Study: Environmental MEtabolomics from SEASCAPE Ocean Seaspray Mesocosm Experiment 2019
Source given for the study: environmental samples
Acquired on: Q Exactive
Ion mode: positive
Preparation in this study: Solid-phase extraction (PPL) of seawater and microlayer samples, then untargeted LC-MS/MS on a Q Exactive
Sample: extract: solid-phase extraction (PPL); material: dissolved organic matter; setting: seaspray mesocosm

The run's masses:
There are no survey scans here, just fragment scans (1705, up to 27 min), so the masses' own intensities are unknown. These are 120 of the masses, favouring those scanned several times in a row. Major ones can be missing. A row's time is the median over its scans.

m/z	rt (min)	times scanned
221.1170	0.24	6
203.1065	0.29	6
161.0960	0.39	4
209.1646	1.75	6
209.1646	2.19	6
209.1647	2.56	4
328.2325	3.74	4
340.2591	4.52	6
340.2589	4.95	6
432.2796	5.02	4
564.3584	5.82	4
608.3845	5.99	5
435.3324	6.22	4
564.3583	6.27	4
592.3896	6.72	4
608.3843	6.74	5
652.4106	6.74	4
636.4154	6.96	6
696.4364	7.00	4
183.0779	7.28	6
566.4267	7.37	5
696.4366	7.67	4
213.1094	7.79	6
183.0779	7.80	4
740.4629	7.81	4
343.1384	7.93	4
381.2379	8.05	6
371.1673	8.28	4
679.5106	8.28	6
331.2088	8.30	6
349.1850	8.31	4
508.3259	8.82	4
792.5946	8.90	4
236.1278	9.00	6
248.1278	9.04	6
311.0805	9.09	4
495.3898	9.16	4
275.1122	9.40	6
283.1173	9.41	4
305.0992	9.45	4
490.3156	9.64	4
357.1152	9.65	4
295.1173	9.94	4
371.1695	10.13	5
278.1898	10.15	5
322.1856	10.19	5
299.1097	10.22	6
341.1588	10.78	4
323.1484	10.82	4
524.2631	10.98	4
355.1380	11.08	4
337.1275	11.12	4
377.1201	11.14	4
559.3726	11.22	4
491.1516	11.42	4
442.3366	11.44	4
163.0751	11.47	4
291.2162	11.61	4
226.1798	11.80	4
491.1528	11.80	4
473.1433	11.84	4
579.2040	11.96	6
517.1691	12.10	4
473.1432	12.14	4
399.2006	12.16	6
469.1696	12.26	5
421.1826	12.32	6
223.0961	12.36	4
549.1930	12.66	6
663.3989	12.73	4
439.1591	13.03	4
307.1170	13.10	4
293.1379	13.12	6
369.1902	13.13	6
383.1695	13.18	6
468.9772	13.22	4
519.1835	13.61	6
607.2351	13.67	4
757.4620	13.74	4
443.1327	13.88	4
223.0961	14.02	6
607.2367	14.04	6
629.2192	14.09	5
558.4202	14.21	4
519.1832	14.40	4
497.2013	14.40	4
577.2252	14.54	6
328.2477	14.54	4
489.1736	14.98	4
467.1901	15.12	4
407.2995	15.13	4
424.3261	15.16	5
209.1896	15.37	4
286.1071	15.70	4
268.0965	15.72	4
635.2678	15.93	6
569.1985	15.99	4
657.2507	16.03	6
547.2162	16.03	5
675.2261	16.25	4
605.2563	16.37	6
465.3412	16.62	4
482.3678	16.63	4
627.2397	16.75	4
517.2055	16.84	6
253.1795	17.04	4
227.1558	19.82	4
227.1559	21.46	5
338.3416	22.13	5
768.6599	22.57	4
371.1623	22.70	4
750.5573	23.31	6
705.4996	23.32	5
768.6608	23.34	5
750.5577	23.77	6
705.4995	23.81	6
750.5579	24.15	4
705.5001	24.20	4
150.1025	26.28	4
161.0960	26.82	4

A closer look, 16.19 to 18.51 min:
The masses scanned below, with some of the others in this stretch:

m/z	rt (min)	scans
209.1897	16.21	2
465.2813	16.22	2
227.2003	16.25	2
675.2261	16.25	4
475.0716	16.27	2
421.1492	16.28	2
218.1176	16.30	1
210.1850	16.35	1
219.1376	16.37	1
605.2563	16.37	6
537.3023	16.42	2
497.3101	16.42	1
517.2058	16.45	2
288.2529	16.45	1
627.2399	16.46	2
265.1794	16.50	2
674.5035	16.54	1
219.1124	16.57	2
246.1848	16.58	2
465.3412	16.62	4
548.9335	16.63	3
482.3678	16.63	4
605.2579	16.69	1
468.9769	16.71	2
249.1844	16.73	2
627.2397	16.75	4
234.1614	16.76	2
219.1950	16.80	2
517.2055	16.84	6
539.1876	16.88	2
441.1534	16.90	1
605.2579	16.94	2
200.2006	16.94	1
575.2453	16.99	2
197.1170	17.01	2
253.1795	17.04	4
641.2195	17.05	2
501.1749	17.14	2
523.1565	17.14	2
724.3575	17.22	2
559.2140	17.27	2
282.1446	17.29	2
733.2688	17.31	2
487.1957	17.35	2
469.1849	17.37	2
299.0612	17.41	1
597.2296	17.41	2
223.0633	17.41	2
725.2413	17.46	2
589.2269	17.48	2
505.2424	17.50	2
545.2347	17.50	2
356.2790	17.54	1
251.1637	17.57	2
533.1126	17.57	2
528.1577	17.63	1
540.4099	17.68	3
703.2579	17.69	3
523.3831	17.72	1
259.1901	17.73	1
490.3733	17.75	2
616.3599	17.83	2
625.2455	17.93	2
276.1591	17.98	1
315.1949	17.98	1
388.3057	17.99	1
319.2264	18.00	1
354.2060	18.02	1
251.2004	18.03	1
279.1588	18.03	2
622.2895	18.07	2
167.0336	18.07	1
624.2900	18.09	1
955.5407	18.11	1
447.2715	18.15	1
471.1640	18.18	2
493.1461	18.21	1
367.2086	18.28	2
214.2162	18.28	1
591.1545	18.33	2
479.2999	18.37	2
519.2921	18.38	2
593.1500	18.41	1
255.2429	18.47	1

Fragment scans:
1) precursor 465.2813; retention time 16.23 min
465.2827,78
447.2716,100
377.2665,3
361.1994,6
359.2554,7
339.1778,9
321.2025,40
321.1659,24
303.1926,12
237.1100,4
Likely formula C24H42O7 ([M+Na]+, ion C24H42NaO7+). Estimated probability 0.98.
Annotated peaks: 465.2827 precursor; 447.2716 C24H40NaO6+ (loss of H2O); 359.2554 C21H36NaO3+ (loss of C3H6O4); 339.1778 C16H28NaO6+ (loss of C8H14O); 321.2025 C17H30NaO4+ (loss of C7H12O3); 321.1659 C16H26NaO5+ (loss of C8H16O2); 303.1926 C17H28NaO3+ (loss of C7H14O4); 237.1100 C11H18NaO4+

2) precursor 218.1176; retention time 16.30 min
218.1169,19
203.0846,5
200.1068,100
Likely formula C13H15NO2 ([M+H]+, ion C13H16NO2+). Estimated probability 0.96.
Candidates for C13H15NO2 [M+H]+, with the chance of each: 5-(5-hydroxy-1H-indol-3-yl)pentan-2-one, CC(=O)CCCc1c[nH]c2ccc(O)cc12, p=0.35; 2,2,4-trimethyl-1,2-dihydroquinoline-8-carboxylic acid, CC1=CC(C)(C)Nc2c(C(=O)O)cccc21, p=0.04; not listed, p=0.61
Annotated peaks: 218.1169 precursor; 200.1068 C13H14NO+ (loss of H2O)

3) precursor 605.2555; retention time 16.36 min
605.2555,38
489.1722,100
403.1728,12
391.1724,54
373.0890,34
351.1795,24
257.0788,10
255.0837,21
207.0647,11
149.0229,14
Likely formula C29H42O12 ([M+Na]+, ion C29H42NaO12+). Estimated probability 0.93.
Annotated peaks: 605.2555 precursor; 489.1722 C23H30NaO10+ (loss of C6H12O2); 403.1728 C20H28NaO7+; 391.1724 C19H28NaO7+; 373.0890 C17H18NaO8+; 351.1795 C19H27O6+; 257.0788 C13H14NaO4+; 255.0837 C10H16NaO6+; 207.0647 C11H11O4+; 149.0229 C8H5O3+

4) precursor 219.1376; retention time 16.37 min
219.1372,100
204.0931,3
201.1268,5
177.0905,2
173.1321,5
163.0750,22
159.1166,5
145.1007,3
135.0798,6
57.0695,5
The ion is C14H19O2+. Estimated probability 0.99.
Annotated peaks: 219.1372 precursor; 201.1268 C14H17O+ (loss of H2O); 177.0905 C11H13O2+ (loss of C3H6); 173.1321 C13H17+ (loss of CH2O2); 163.0750 C10H11O2+ (loss of C4H8); 159.1166 C12H15+ (loss of C2H4O2); 145.1007 C11H13+ (loss of C3H6O2); 135.0798 C9H11O+ (loss of C5H8O); 57.0695 C4H9+ (loss of C10H10O2)

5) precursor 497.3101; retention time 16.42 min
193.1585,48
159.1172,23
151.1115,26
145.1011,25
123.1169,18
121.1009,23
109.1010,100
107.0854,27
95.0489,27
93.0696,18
The ion is C27H45O8+. Estimated probability 0.98.
Annotated peaks: 193.1585 C13H21O+; 159.1172 C12H15+; 151.1115 C10H15O+; 145.1011 C11H13+; 123.1169 C9H15+; 121.1009 C9H13+; 109.1010 C8H13+; 107.0854 C8H11+; 95.0489 C6H7O+; 93.0696 C7H9+

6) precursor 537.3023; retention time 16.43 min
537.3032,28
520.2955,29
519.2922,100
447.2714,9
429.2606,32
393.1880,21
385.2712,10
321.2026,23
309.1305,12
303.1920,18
Likely formula C27H46O9 ([M+Na]+, ion C27H46NaO9+). Estimated probability 0.98.
Annotated peaks: 537.3032 precursor; 519.2922 C27H44NaO8+ (loss of H2O); 447.2714 C24H40NaO6+ (loss of C3H6O3); 429.2606 C24H38NaO5+ (loss of C3H8O4); 393.1880 C19H30NaO7+ (loss of C8H16O2); 385.2712 C23H38NaO3+ (loss of C4H8O6); 321.2026 C17H30NaO4+; 309.1305 C14H22NaO6+; 303.1920 C17H28NaO3+

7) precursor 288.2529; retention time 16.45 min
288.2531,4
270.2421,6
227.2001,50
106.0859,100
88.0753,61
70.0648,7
Putatively Lauryl diethanolamide (C16H33NO3, [M+H]+): CCCCCCCCCCCC(=O)N(CCO)CCO The spectrum does not place double bonds or branches.
Annotated peaks: 288.2531 precursor; 270.2421 C16H32NO2+ (loss of H2O); 227.2001 C14H27O2+ (loss of C2H7NO); 106.0859 C4H12NO2+ (loss of C12H22O); 88.0753 C4H10NO+; 70.0648 C4H8N+

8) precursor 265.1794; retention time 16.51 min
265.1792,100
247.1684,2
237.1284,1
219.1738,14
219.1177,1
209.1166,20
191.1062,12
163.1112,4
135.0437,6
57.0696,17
The ion is C16H25O3+. Estimated probability 1.00.
Annotated peaks: 265.1792 precursor; 247.1684 C16H23O2+ (loss of H2O); 219.1738 C15H23O+ (loss of CH2O2); 209.1166 C12H17O3+ (loss of C4H8); 191.1062 C12H15O2+ (loss of C4H10O); 163.1112 C11H15O+ (loss of C5H10O2); 135.0437 C8H7O2+ (loss of C8H18O); 57.0696 C4H9+

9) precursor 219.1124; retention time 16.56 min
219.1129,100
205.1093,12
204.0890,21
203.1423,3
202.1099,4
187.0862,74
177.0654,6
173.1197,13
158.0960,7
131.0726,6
Likely formula C12H14N2O2 ([M+H]+, ion C12H15N2O2+). Estimated probability 0.95.
Candidates for C12H14N2O2 [M+H]+, with the chance of each: 2,2,4-trimethyl-6-nitro-1H-quinoline, CC1=CC(C)(C)Nc2ccc([N+](=O)[O-])cc21, p=0.31; 2,2,4-trimethyl-7-nitro-1H-quinoline, CC1=CC(C)(C)Nc2cc([N+](=O)[O-])ccc21, p=0.21; 1,3,3-trimethyl-2-methylidene-5-nitroindole, C=C1N(C)c2ccc([N+](=O)[O-])cc2C1(C)C, p=0.06; not listed, p=0.42
Annotated peaks: 219.1129 precursor; 204.0890 C11H12N2O2+•; 187.0862 C11H11N2O+ (loss of CH4O); 177.0654 C9H9N2O2+ (loss of C3H6); 158.0960 C11H12N+ (loss of CH3NO2)

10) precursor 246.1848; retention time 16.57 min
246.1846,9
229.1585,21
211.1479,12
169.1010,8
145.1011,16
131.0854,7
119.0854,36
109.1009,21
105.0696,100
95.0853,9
The ion is C16H24NO+. Estimated probability 1.00.
Annotated peaks: 246.1846 precursor; 229.1585 C16H21O+ (loss of NH3); 211.1479 C16H19+ (loss of H2O + NH3); 169.1010 C13H13+; 145.1011 C11H13+ (loss of C5H11NO); 131.0854 C10H11+ (loss of C6H13NO); 119.0854 C9H11+ (loss of C7H13NO); 109.1009 C8H13+ (loss of C8H11NO); 105.0696 C8H9+ (loss of C8H15NO); 95.0853 C7H11+ (loss of C9H13NO)

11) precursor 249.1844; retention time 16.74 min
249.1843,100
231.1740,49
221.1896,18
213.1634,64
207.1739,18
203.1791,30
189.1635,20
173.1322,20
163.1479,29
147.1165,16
Likely formula C16H24O2 ([M+H]+, ion C16H25O2+). Estimated probability 0.77.
Annotated peaks: 249.1843 precursor; 231.1740 C16H23O+ (loss of H2O); 221.1896 C15H25O+ (loss of CO); 213.1634 C16H21+ (loss of 2 H2O); 207.1739 C14H23O+ (loss of C2H2O); 203.1791 C15H23+ (loss of CH2O2); 189.1635 C14H21+ (loss of C2H4O2); 173.1322 C13H17+ (loss of C3H8O2); 163.1479 C12H19+ (loss of C4H6O2); 147.1165 C11H15+ (loss of C5H10O2)

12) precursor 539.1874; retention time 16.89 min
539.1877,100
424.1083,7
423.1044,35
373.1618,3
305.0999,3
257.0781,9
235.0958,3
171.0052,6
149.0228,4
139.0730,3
Likely formula C27H32O10 ([M+Na]+, ion C27H32NaO10+). Estimated probability 0.96.
Annotated peaks: 539.1877 precursor; 423.1044 C21H20NaO8+ (loss of C6H12O2); 373.1618 C19H26NaO6+ (loss of C8H6O4); 305.0999 C14H18NaO6+; 257.0781 C13H14NaO4+; 235.0958 C13H15O4+; 149.0228 C8H5O3+; 139.0730 C6H12NaO2+

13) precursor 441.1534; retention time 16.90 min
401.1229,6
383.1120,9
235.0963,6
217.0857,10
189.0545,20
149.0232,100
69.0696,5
The ion is C24H25O8+. Estimated probability 0.94. Likely class: Benzene and substituted derivatives.
Annotated peaks: 401.1229 C21H21O8+ (loss of C3H4); 383.1120 C21H19O7+ (loss of C3H6O); 235.0963 C13H15O4+; 217.0857 C13H13O3+; 189.0545 C11H9O3+; 149.0232 C8H5O3+; 69.0696 C5H9+

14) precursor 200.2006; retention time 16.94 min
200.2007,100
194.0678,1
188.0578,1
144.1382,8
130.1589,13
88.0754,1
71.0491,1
Likely formula C12H25NO ([M+H]+, ion C12H26NO+). Estimated probability 0.99.
Candidates for C12H25NO [M+H]+, with the chance of each: N,N-dibutylbutanamide, CCCCN(CCCC)C(=O)CCC, p=0.28; N,N-dibutyl-2-methylpropanamide, CCCCN(CCCC)C(=O)C(C)C, p=0.14; not listed, p=0.58
Annotated peaks: 200.2007 precursor; 144.1382 C8H18NO+ (loss of C4H8); 130.1589 C8H20N+ (loss of C4H6O); 88.0754 C4H10NO+ (loss of C8H16); 71.0491 C4H7O+ (loss of C8H19N)

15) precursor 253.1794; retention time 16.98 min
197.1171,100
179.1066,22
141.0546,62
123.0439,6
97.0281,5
Likely formula C15H24O3 ([M+H]+, ion C15H25O3+). Estimated probability 0.94.
Candidates for C15H24O3 [M+H]+, with the chance of each: 5,7-ditert-butyl-8-oxabicyclo[3.2.1]octane-3,6-dione, CC(C)(C)C1C(=O)C2(C(C)(C)C)CC(=O)CC1O2, p=0.09; CC(C)(C)CC(=O)C=CC=CC(=O)OC(C)(C)C (in silico), p=0.04; not listed, p=0.87
Annotated peaks: 197.1171 C11H17O3+ (loss of C4H8); 179.1066 C11H15O2+ (loss of C4H10O); 141.0546 C7H9O3+ (loss of C8H16); 123.0439 C7H7O2+ (loss of C8H18O); 97.0281 C5H5O2+ (loss of C10H20O)

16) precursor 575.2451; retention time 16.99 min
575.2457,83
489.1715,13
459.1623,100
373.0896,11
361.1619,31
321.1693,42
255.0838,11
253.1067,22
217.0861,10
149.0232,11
Likely formula C28H40O11 ([M+Na]+, ion C28H40NaO11+). Estimated probability 0.95.
Annotated peaks: 575.2457 precursor; 489.1715 C23H30NaO10+ (loss of C5H10O); 459.1623 C22H28NaO9+ (loss of C6H12O2); 373.0896 C17H18NaO8+; 361.1619 C18H26NaO6+; 321.1693 C18H25O5+; 255.0838 C10H16NaO6+; 253.1067 C13H17O5+; 217.0861 C13H13O3+; 149.0232 C8H5O3+

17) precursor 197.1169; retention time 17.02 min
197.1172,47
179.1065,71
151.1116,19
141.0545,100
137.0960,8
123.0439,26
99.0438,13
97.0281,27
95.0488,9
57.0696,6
The ion is C11H17O3+. Estimated probability 1.00.
Annotated peaks: 197.1172 precursor; 179.1065 C11H15O2+ (loss of H2O); 151.1116 C10H15O+ (loss of CH2O2); 141.0545 C7H9O3+ (loss of C4H8); 137.0960 C9H13O+ (loss of C2H4O2); 123.0439 C7H7O2+ (loss of C4H10O); 99.0438 C5H7O2+ (loss of C6H10O); 97.0281 C5H5O2+ (loss of C6H12O); 95.0488 C6H7O+ (loss of C5H10O2); 57.0696 C4H9+ (loss of C7H8O3)

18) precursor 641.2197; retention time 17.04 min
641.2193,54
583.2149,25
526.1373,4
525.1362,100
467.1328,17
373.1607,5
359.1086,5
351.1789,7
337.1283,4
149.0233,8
Likely formula C31H38O13 ([M+Na]+, ion C31H38NaO13+). Estimated probability 0.95.
Annotated peaks: 641.2193 precursor; 525.1362 C25H26NaO11+ (loss of C6H12O2); 467.1328 C25H23O9+; 373.1607 C19H26NaO6+; 359.1086 C17H20NaO7+; 351.1789 C19H27O6+; 149.0233 C8H5O3+

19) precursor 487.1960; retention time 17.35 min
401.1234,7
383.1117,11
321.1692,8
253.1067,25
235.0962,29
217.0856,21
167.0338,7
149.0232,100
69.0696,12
The ion is C26H31O9+. Estimated probability 0.94.
Annotated peaks: 401.1234 C21H21O8+ (loss of C5H10O); 383.1117 C21H19O7+ (loss of C5H12O2); 321.1692 C18H25O5+ (loss of C8H6O4); 253.1067 C13H17O5+; 235.0962 C13H15O4+; 217.0856 C13H13O3+; 167.0338 C8H7O4+; 149.0232 C8H5O3+; 69.0696 C5H9+

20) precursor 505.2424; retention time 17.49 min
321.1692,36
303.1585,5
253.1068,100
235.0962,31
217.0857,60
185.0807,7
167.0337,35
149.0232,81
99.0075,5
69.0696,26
Best ion formula, uncertain: C27H37O9+. Estimated probability 0.64.
Annotated peaks: 321.1692 C18H25O5+ (loss of C9H12O4); 303.1585 C18H23O4+; 253.1068 C13H17O5+; 235.0962 C13H15O4+; 217.0857 C13H13O3+; 185.0807 C9H13O4+; 167.0337 C8H7O4+; 149.0232 C8H5O3+; 99.0075 C4H3O3+; 69.0696 C5H9+

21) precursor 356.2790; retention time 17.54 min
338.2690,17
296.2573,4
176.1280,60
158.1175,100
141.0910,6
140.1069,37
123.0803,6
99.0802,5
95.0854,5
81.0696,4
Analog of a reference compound (CC(C)CC1NC(=O)CCCCCCCC(C)OC(=O)CC1O); mass difference +28.0313, +C2H4. That gives C20H37NO4 ([M+H]+). The scaffold is a hypothesis.
Annotated peaks: 338.2690 C20H36NO3+ (loss of H2O); 176.1280 C8H18NO3+ (loss of C12H20O); 158.1175 C8H16NO2+ (loss of C12H22O2); 140.1069 C8H14NO+; 123.0803 C8H11O+

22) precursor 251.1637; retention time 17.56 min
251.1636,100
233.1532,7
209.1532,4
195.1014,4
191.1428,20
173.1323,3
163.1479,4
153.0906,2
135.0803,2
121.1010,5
The ion is C15H23O3+. Estimated probability 1.00.
Annotated peaks: 251.1636 precursor; 233.1532 C15H21O2+ (loss of H2O); 209.1532 C13H21O2+ (loss of C2H2O); 195.1014 C11H15O3+ (loss of C4H8); 191.1428 C13H19O+ (loss of C2H4O2); 173.1323 C13H17+ (loss of C2H6O3); 163.1479 C12H19+ (loss of C3H4O3); 153.0906 C9H13O2+ (loss of C6H10O); 135.0803 C9H11O+ (loss of C6H12O2); 121.1010 C9H13+ (loss of C6H10O3)

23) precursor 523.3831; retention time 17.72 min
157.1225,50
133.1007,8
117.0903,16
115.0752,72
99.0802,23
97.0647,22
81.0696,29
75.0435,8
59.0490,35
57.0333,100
Likely formula C27H54O9 ([M+H]+, ion C27H55O9+). Estimated probability 0.90.
Candidates, with the chance of each: PPG (9), CC(O)COC(C)COC(C)COC(C)COC(C)COC(C)COC(C)COC(C)COC(C)CO as [M+H-H2O]+, p=0.16; C=CCOCC(C)OCC(C)OCC(C)OCC(C)OCC(C)OCC(C)OCC(C)OCC(C)O as [M+H]+ (in silico), p=0.14; C=CCOC(C)COC(C)COC(C)COC(C)COC(C)COC(C)COC(C)COC(C)CO as [M+H]+ (in silico), p=0.03; not listed, p=0.67
Annotated peaks: 157.1225 C9H17O2+; 133.1007 C10H13+; 117.0903 C6H13O2+; 115.0752 C6H11O2+; 99.0802 C6H11O+; 97.0647 C6H9O+; 81.0696 C6H9+; 75.0435 C3H7O2+; 59.0490 C3H7O+; 57.0333 C3H5O+

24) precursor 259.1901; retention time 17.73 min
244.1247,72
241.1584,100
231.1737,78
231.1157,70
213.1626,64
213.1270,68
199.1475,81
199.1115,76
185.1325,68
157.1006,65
Formula: undetermined. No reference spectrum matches.

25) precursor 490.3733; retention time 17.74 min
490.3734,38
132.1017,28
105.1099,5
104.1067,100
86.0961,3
The ion is C26H52NO7+. Estimated probability 0.99.
Annotated peaks: 490.3734 precursor; 132.1017 C6H14NO2+; 104.1067 C5H14NO+

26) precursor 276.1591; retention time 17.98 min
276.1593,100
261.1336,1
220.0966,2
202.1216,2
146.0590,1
The ion is C16H22NO3+. Estimated probability 0.99.
Annotated peaks: 276.1593 precursor; 220.0966 C12H14NO3+ (loss of C4H8); 202.1216 C13H16NO+ (loss of C3H6O2); 146.0590 C9H8NO+ (loss of C7H14O2)

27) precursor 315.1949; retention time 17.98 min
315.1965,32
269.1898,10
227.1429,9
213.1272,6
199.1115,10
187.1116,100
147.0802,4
[M+H]+ of 1,4a-dimethyl-9-oxo-7-propan-2-yl-3,4,10,10a-tetrahydro-2H-phenanthrene-1-carboxylic acid (C20H26O3); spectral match. CC(C)c1ccc2c(c1)C(=O)CC1C(C)(C(=O)O)CCCC21C.
Annotated peaks: 315.1965 precursor; 269.1898 C19H25O+ (loss of CH2O2); 227.1429 C16H19O+ (loss of C4H8O2); 213.1272 C15H17O+ (loss of C5H10O2); 199.1115 C14H15O+ (loss of C6H12O2); 187.1116 C13H15O+ (loss of C7H12O2); 147.0802 C10H11O+ (loss of C10H16O2)

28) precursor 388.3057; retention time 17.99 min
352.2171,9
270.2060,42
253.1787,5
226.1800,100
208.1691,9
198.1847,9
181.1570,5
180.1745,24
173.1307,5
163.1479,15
Tentative formulas, best first: C21H42NO5+, score 0.65. If C21H42NO5+: peaks explained: 270.2060 C15H28NO3+, 226.1800 C13H24NO2+, 208.1691 C13H22NO+, 198.1847 C12H24NO+, 180.1745 C12H22N+, 163.1479 C12H19+. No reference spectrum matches.

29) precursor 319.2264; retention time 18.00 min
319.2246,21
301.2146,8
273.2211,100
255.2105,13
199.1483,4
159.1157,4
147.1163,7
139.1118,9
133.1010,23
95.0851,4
Likely formula C20H30O3 ([M+H]+, ion C20H31O3+). Estimated probability 0.71.
Candidates for C20H30O3 [M+H]+, with the chance of each: Isosteviol, CC12CCC3C(CCC4C(C)(C(=O)O)CCCC34C)(CC1=O)C2, p=0.19; CC12CCC3C(CCC4C(C)(C(=O)O)CCCC43C)(C1)C(=O)C2, p=0.08; Steviol, C=C1CC23CCC4C(C)(C(=O)O)CCCC4(C)C2CCC1(O)C3, p=0.05; not listed, p=0.68
Annotated peaks: 319.2246 precursor; 273.2211 C19H29O+ (loss of CH2O2); 255.2105 C19H27+ (loss of CH2O2 + H2O); 199.1483 C15H19+ (loss of C5H12O3); 147.1163 C11H15+ (loss of C9H16O3); 139.1118 C9H15O+ (loss of C11H16O2); 133.1010 C10H13+ (loss of C10H18O3)

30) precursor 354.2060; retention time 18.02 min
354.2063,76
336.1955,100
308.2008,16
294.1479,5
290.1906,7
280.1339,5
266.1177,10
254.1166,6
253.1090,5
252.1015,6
The ion is C22H28NO3+. Estimated probability 1.00.
Annotated peaks: 354.2063 precursor; 336.1955 C22H26NO2+ (loss of H2O); 308.2008 C21H26NO+ (loss of CH2O2); 294.1479 C19H20NO2+ (loss of C3H8O); 290.1906 C21H24N+ (loss of CH2O2 + H2O); 266.1177 C17H16NO2+ (loss of C5H12O); 254.1166 C16H16NO2+ (loss of C6H12O); 252.1015 C16H14NO2+ (loss of C6H14O)

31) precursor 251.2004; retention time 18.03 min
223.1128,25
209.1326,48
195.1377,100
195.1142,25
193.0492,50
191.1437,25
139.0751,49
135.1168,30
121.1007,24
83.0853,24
The ion is C16H27O2+.

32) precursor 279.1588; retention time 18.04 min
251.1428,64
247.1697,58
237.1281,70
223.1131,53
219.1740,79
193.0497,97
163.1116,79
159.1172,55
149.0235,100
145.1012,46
The ion is C16H23O4+. Estimated probability 0.99.
Annotated peaks: 193.0497 C10H9O4+ (loss of C6H14); 163.1116 C11H15O+ (loss of C5H8O3); 159.1172 C12H15+ (loss of C4H8O4); 149.0235 C8H5O3+ (loss of C8H18O); 145.1012 C11H13+ (loss of C5H10O4)

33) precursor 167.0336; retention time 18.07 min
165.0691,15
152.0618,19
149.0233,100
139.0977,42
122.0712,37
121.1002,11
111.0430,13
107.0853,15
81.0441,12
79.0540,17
Likely formula C8H6O4 ([M+H]+, ion C8H7O4+).

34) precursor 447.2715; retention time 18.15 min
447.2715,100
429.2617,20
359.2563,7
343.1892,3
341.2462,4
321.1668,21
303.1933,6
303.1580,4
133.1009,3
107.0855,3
Likely formula C24H40O6 ([M+Na]+, ion C24H40NaO6+). Estimated probability 0.94.
Annotated peaks: 447.2715 precursor; 429.2617 C24H38NaO5+ (loss of H2O); 359.2563 C23H35O3+; 341.2462 C23H33O2+; 321.1668 C16H26NaO5+ (loss of C8H14O); 303.1933 C17H28NaO3+ (loss of C7H12O3); 133.1009 C10H13+; 107.0855 C8H11+

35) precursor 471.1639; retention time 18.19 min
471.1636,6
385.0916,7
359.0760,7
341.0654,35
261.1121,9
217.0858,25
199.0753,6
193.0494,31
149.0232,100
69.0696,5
Level 4: C25H27O9+.
Annotated peaks: 471.1636 precursor; 385.0916 C20H17O8+ (loss of C5H10O); 359.0760 C18H15O8+ (loss of C7H12O); 341.0654 C18H13O7+ (loss of C7H14O2); 261.1121 C15H17O4+; 217.0858 C13H13O3+; 199.0753 C13H11O2+; 193.0494 C10H9O4+; 149.0232 C8H5O3+; 69.0696 C5H9+

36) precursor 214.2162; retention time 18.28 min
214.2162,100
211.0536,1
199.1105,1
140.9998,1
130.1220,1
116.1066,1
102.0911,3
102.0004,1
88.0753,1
Likely formula C13H27NO ([M+H]+, ion C13H28NO+). Estimated probability 0.95.
Candidates for C13H27NO [M+H]+, with the chance of each: N-methyldodecanamide, CCCCCCCCCCCC(=O)NC, p=0.18; Tridecanamide, CCCCCCCCCCCCC(N)=O, p=0.07; not listed, p=0.75
Annotated peaks: 214.2162 precursor; 130.1220 C7H16NO+ (loss of C6H12); 116.1066 C6H14NO+ (loss of C7H14); 102.0911 C5H12NO+ (loss of C8H16); 88.0753 C4H10NO+ (loss of C9H18)

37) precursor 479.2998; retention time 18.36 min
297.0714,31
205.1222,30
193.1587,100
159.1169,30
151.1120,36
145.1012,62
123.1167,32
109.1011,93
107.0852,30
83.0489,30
The ion is C27H43O7+. Estimated probability 1.00.
Annotated peaks: 205.1222 C13H17O2+; 193.1587 C13H21O+; 159.1169 C12H15+; 151.1120 C10H15O+; 145.1012 C11H13+; 123.1167 C9H15+; 109.1011 C8H13+; 107.0852 C8H11+; 83.0489 C5H7O+

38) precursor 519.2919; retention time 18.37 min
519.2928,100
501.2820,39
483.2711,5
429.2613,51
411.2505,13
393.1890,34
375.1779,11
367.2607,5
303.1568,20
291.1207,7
Likely formula C27H44O8 ([M+Na]+, ion C27H44NaO8+). Estimated probability 0.98.
Annotated peaks: 519.2928 precursor; 501.2820 C27H42NaO7+ (loss of H2O); 429.2613 C24H38NaO5+ (loss of C3H6O3); 411.2505 C24H36NaO4+ (loss of C3H8O4); 375.1779 C19H28NaO6+ (loss of C8H16O2); 367.2607 C23H36NaO2+ (loss of C4H8O6); 303.1568 C16H24NaO4+; 291.1207 C14H20NaO5+

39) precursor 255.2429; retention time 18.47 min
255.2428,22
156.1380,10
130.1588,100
Likely formula C15H30N2O ([M+H]+, ion C15H31N2O+). Estimated probability 0.99.
Candidates for C15H30N2O [M+H]+, with the chance of each: 1,1-dibutyl-3-cyclohexylurea, CCCCN(CCCC)C(=O)NC1CCCCC1, p=0.32; 3-cyclohexyl-1,1-bis(2-methylpropyl)urea, CC(C)CN(CC(C)C)C(=O)NC1CCCCC1, p=0.17; not listed, p=0.51
Annotated peaks: 255.2428 precursor; 156.1380 C9H18NO+ (loss of C6H13N); 130.1588 C8H20N+ (loss of C7H11NO)

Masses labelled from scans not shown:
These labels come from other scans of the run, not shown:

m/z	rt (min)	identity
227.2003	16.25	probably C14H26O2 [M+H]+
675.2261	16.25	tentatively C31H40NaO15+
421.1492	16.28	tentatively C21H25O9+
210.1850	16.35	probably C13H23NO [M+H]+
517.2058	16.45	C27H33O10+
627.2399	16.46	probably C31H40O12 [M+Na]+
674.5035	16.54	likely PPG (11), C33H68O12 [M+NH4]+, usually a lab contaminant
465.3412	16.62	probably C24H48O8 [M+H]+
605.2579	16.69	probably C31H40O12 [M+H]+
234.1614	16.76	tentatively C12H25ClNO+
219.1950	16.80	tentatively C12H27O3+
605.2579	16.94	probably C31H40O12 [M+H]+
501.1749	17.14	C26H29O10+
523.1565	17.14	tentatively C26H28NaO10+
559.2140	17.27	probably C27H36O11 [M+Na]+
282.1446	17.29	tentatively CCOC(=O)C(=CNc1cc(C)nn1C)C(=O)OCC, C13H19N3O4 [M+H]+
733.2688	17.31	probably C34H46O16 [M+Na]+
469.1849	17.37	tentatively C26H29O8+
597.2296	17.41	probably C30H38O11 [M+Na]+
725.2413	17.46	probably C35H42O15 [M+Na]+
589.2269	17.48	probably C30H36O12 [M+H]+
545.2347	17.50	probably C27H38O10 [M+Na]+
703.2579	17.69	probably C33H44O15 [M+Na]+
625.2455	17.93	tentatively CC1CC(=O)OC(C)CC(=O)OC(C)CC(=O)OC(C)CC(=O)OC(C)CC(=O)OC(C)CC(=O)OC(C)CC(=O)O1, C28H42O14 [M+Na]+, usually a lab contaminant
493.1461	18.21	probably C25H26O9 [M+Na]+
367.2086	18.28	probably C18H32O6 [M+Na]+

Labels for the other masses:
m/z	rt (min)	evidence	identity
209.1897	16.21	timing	probably [M+H-H2O]+ of the molecule that gives 227.2003 (C14H26O2)
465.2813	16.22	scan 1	probably C24H42O7 [M+Na]+
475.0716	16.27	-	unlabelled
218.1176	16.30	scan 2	probably C13H15NO2 [M+H]+
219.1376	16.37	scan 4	C14H19O2+
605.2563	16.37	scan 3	probably C29H42O12 [M+Na]+
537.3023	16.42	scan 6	probably C27H46O9 [M+Na]+
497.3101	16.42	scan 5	C27H45O8+
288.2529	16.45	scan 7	putatively Lauryl diethanolamide or an isomer, C16H33NO3 [M+H]+, usually a lab contaminant
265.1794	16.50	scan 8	C16H25O3+
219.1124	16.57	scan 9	probably C12H14N2O2 [M+H]+
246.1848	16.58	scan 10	C16H24NO+
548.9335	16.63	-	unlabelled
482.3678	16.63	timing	probably [M+NH4]+ of the molecule that gives 465.3412 (C24H48O8)
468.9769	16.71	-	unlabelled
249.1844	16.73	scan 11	probably C16H24O2 [M+H]+
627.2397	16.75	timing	probably [M+Na]+ of the molecule that gives 605.2579 (C31H40O12)
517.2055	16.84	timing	probably [M+H]+ of the molecule that gives 539.1876 (C27H32O10)
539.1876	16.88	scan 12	probably C27H32O10 [M+Na]+
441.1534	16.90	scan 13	C24H25O8+
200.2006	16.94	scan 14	probably C12H25NO [M+H]+
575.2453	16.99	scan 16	probably C28H40O11 [M+Na]+
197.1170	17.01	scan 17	C11H17O3+
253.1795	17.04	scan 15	probably C15H24O3 [M+H]+
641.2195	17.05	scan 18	probably C31H38O13 [M+Na]+
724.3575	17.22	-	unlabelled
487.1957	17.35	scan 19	C26H31O9+
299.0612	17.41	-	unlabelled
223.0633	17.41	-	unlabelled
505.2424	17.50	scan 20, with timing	probably [M+H-H2O]+ of the molecule that gives 545.2347 (C27H38O10)
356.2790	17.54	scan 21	probably C20H37NO4 [M+H]+
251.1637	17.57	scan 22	C15H23O3+
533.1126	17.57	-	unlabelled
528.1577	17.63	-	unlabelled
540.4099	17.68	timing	probably [M+NH4]+ of the molecule that gives 523.3831 (C27H54O9)
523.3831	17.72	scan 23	probably C27H54O9 [M+H]+
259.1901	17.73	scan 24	unlabelled
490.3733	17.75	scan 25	C26H52NO7+
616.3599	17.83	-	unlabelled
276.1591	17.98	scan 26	C16H22NO3+
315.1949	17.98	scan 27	putatively 1,4a-dimethyl-9-oxo-7-propan-2-yl-3,4,10,10a-tetrahydro-2H-phenanthrene-1-carboxylic acid, C20H26O3 [M+H]+
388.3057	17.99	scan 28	unlabelled
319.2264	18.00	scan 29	probably C20H30O3 [M+H]+
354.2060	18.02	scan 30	C22H28NO3+
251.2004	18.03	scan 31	probably C16H27O2+
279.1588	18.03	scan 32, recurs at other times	C16H23O4+ (perhaps background, or a peak's tail)
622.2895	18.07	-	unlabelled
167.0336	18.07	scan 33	probably C8H6O4 [M+H]+
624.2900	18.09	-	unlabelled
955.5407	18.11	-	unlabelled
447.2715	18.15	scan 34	probably C24H40O6 [M+Na]+
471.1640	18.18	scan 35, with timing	probably [M+H]+ of the molecule that gives 493.1461 (C25H26O9)
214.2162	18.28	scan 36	probably C13H27NO [M+H]+
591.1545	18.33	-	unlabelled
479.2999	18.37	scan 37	C27H43O7+
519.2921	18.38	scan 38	probably C27H44O8 [M+Na]+
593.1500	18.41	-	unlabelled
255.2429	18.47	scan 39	probably C15H30N2O [M+H]+

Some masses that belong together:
- At 16.25 min, 2 masses probably come from one molecule, C14H26O2: 227.2003 [M+H]+ and 209.1897 [M+H-H2O]+.
- At 16.62 min, 2 masses probably come from one molecule, C24H48O8: 465.3412 [M+H]+ and 482.3678 [M+NH4]+.
- At 16.69 min, 2 masses probably come from one molecule, C31H40O12: 605.2579 [M+H]+ and 627.2397 [M+Na]+.
- At 16.88 min, 2 masses probably come from one molecule, C27H32O10: 539.1876 [M+Na]+ and 517.2055 [M+H]+.
- At 17.50 min, 2 masses probably come from one molecule, C27H38O10: 545.2347 [M+Na]+ and 505.2424 [M+H-H2O]+.
- At 17.72 min, 2 masses probably come from one molecule, C27H54O9: 523.3831 [M+H]+ and 540.4099 [M+NH4]+.
- At 18.21 min, 2 masses probably come from one molecule, C25H26O9: 493.1461 [M+Na]+ and 471.1640 [M+H]+.